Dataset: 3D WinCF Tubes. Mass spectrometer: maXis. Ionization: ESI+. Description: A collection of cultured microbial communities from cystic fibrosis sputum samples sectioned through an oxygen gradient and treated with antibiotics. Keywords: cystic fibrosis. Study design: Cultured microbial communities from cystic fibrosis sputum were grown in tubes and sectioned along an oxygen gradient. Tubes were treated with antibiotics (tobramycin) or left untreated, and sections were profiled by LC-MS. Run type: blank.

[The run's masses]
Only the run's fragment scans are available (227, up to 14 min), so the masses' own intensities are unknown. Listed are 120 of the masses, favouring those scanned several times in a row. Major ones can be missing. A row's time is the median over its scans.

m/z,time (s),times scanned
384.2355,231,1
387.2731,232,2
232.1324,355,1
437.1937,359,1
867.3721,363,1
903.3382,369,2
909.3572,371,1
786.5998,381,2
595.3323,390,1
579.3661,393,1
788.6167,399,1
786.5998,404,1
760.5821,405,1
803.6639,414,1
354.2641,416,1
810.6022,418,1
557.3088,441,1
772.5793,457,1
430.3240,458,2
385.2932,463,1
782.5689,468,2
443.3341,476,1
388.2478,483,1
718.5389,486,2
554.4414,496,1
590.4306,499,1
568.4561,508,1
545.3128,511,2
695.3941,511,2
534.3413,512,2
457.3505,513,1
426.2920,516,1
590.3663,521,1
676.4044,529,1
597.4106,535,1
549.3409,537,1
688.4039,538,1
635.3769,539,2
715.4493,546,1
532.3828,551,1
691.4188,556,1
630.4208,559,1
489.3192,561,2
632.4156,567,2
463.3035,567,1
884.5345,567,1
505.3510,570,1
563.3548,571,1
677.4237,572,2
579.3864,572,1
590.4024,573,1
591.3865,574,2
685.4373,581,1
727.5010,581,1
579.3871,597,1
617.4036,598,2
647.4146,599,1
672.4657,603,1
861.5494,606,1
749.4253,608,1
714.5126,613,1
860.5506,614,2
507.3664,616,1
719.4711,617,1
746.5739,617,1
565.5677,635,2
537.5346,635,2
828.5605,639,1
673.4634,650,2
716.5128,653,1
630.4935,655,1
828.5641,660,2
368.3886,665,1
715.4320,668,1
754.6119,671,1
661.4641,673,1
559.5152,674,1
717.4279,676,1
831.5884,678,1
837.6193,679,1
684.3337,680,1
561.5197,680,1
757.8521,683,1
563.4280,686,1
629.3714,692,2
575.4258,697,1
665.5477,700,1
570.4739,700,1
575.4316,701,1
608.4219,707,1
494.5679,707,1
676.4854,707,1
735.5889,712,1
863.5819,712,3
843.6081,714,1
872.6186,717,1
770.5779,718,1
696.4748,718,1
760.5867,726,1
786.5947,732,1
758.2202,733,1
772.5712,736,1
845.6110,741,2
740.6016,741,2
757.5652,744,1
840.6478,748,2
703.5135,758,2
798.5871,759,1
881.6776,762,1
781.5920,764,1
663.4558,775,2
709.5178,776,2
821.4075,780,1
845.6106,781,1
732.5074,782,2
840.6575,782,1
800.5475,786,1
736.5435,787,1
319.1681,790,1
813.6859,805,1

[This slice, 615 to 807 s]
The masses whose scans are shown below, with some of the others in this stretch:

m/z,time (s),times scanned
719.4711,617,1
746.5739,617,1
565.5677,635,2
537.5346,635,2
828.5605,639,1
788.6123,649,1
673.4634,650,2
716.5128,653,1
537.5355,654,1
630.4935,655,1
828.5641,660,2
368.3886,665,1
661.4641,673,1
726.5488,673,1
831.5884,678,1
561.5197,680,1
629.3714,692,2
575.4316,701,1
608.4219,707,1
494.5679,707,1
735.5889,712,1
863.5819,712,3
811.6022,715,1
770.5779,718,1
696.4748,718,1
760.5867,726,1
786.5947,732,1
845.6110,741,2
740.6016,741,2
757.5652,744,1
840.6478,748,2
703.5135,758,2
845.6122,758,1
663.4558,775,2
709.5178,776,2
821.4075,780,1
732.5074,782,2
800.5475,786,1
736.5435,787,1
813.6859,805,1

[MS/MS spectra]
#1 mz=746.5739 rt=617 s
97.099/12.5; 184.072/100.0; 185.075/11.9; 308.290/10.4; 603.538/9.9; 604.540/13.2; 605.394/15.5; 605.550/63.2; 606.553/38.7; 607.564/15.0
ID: Composition C41H81NO8P+; not identified further. Estimated probability 0.92. Class: Glycerophospholipids.
Assigned peaks:
m/z 184.072 C5H15NO4P+
m/z 603.538 C39H71O4+
m/z 604.540 C35H75NO4P+
m/z 605.550 C39H73O4+
m/z 606.553 C35H77NO4P+
m/z 607.564 C39H75O4+

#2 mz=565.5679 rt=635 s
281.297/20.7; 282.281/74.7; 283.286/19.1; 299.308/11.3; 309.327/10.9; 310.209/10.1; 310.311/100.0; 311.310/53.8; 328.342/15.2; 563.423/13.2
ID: Ion formula probably C36H73N2O2+.

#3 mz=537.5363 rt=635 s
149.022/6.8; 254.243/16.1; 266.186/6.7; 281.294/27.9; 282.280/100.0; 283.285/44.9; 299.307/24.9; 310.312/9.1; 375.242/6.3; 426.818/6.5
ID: Ion formula probably C34H69N2O2+. Estimated probability 0.57.
Ranked candidates for C34H68N2O2 [M+H]+:
0.29 N-[2-(hexadecanoylamino)ethyl]hexadecanamide, CCCCCCCCCCCCCCCC(=O)NCCNC(=O)CCCCCCCCCCCCCCC
0.71 something else
Assigned peaks:
m/z 281.294 C18H37N2+
m/z 282.280 C18H36NO+
m/z 299.307 C18H39N2O+
m/z 310.312 C20H40NO+

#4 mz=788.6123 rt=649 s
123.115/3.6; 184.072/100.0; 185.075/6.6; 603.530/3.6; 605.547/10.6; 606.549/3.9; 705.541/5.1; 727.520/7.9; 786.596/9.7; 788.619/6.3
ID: [M+H]+ of PC 36:1, C44H86NO8P (rule-based lipid annotation). Sum composition; the individual chains are not resolved.
Assigned peaks:
m/z 184.072 C5H15NO4P+
m/z 605.547 C39H73O4+
m/z 705.541 C39H78O8P+
m/z 788.619 C44H87NO8P+ precursor

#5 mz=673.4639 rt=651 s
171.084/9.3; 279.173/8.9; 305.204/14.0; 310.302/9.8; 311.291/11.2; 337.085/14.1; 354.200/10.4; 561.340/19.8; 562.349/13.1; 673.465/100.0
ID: Ion formula probably C40H65O8+. A better scan would help confirm this.

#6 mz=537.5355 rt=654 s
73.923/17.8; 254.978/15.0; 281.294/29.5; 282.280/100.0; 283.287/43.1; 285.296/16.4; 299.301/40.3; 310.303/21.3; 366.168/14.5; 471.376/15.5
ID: Ion formula probably C34H69N2O2+. Much of the strong signal is not assigned to this ion.

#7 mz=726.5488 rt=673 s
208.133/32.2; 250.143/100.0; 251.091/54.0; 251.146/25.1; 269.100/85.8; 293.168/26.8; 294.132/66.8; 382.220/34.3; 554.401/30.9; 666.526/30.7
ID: Neutral losses: C2H4O2 to 666.526.

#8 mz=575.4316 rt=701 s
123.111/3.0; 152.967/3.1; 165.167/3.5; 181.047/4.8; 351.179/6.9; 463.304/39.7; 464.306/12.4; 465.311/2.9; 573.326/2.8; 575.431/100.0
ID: Ion formula probably C33H60NaO6+. A better scan would help confirm this. Estimated probability 0.82.
Assigned peaks:
m/z 181.047 C7H10NaO4+
m/z 351.179 C17H28NaO6+
m/z 463.304 C25H44NaO6+
m/z 575.431 C33H60NaO6+ precursor

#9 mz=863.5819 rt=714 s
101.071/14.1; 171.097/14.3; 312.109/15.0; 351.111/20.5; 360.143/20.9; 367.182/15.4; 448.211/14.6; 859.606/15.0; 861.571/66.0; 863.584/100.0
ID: Low-mass fragments fit 101.071 C4H9N2O+.

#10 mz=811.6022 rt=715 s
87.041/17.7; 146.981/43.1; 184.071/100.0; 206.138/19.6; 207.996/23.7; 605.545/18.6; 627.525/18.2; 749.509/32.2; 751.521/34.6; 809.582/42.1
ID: Ion formula probably C46H85NO8P+. What was isolated is the M+1 isotope of that ion.

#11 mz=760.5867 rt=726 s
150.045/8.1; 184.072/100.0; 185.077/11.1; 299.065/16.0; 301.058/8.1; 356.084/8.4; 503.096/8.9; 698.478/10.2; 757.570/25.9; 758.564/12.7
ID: PC 34:1, C42H82NO8P, [M+H]+; phosphatidylcholine by its class-specific fragments. Only the total of carbons and double bonds is known.
Assigned peaks:
m/z 184.072 C5H15NO4P+
m/z 299.065 C13H16O6P+

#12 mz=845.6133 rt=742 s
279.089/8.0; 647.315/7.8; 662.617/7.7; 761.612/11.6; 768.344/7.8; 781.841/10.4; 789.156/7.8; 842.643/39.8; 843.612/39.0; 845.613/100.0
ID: Ion formula probably C48H86NaO10+. This ion alone may not settle the call.

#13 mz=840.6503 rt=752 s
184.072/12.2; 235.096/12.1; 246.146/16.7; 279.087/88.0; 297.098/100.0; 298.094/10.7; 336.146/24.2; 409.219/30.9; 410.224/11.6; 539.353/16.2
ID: Ion formula probably C48H90NO10+. A better scan would help confirm this. Estimated probability 0.74.
Assigned peaks:
m/z 235.096 C13H15O4+
m/z 279.087 C14H15O6+
m/z 298.094 C13H16NO7+
m/z 336.146 C17H22NO6+
m/z 409.219 C22H33O7+
m/z 539.353 C30H51O8+

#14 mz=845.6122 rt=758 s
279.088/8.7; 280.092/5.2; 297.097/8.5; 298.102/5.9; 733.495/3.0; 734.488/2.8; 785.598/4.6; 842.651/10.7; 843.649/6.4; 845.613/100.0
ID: Ion formula probably C48H86NaO10+. This ion alone may not settle the call.

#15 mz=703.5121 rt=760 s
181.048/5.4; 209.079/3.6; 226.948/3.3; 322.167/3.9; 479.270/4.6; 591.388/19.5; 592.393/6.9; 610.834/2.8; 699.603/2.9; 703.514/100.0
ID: Ion formula probably C40H72NaO8+. This ion alone may not settle the call. Estimated probability 0.59.
Assigned peaks:
m/z 591.388 C32H56NaO8+
m/z 703.514 C40H72NaO8+ precursor

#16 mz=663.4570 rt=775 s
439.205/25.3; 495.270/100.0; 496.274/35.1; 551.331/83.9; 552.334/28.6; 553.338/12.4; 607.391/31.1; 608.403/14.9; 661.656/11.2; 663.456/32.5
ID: C42H64O4P+; most likely C42H63O4P as [M+H]+. No structure assigned. A better scan would help confirm this. Estimated probability 0.75.
Ranked candidates for C42H63O4P [M+H]+:
0.38 Tris(2,4-di-tert-butylphenyl)phosphate, CC(C)(C)c1ccc(OP(=O)(Oc2ccc(C(C)(C)C)cc2C(C)(C)C)Oc2ccc(C(C)(C)C)cc2C(C)(C)C)c(C(C)(C)C)c1
0.07 tris(2,6-ditert-butylphenyl) phosphate, CC(C)(C)c1cccc(C(C)(C)C)c1OP(=O)(Oc1c(C(C)(C)C)cccc1C(C)(C)C)Oc1c(C(C)(C)C)cccc1C(C)(C)C
0.03 tris(2,5-ditert-butylphenyl) phosphate, CC(C)(C)c1ccc(C(C)(C)C)c(OP(=O)(Oc2cc(C(C)(C)C)ccc2C(C)(C)C)Oc2cc(C(C)(C)C)ccc2C(C)(C)C)c1
0.52 something else
Assigned peaks:
m/z 439.205 C26H32O4P+
m/z 551.331 C34H48O4P+
m/z 607.391 C38H56O4P+

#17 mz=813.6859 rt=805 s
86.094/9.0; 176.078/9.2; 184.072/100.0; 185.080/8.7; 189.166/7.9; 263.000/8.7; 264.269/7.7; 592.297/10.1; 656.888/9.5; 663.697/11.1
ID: Fragments are those of a sphingomyelin. Mass fits SM 42:2;O2, C47H93N2O6P, as [M+H]+.
Assigned peaks:
m/z 184.072 C5H15NO4P+
m/z 264.269 C18H34N+

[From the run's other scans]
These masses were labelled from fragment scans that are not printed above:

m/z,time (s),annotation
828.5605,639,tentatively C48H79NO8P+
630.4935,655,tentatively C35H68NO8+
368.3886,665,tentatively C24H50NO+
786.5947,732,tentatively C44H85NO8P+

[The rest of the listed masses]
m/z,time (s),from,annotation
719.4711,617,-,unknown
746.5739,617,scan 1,C41H81NO8P+
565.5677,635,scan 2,tentatively C36H73N2O2+
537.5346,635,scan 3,tentatively C34H69N2O2+
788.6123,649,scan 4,"PC 36:1, C44H86NO8P [M+H]+"
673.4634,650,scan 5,tentatively C40H65O8+
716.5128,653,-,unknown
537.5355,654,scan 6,tentatively C34H69N2O2+ (the spectrum may be mixed)
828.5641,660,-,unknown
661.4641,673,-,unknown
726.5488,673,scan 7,unknown
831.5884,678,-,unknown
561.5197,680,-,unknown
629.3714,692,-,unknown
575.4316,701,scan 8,tentatively C33H60NaO6+
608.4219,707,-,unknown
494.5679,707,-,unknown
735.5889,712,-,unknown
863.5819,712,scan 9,unknown
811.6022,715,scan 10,perhaps an isotope peak of C46H85NO8P+
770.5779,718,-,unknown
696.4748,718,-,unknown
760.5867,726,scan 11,"PC 34:1, C42H82NO8P [M+H]+"
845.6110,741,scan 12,tentatively C48H86NaO10+
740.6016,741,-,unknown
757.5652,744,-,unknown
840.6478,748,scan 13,tentatively C48H90NO10+
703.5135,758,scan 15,tentatively C40H72NaO8+
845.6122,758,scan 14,tentatively C48H86NaO10+
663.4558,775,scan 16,probably C42H63O4P [M+H]+
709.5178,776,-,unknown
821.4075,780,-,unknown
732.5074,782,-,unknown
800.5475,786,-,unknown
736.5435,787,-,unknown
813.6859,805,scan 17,"SM 42:2;O2, C47H93N2O6P [M+H]+"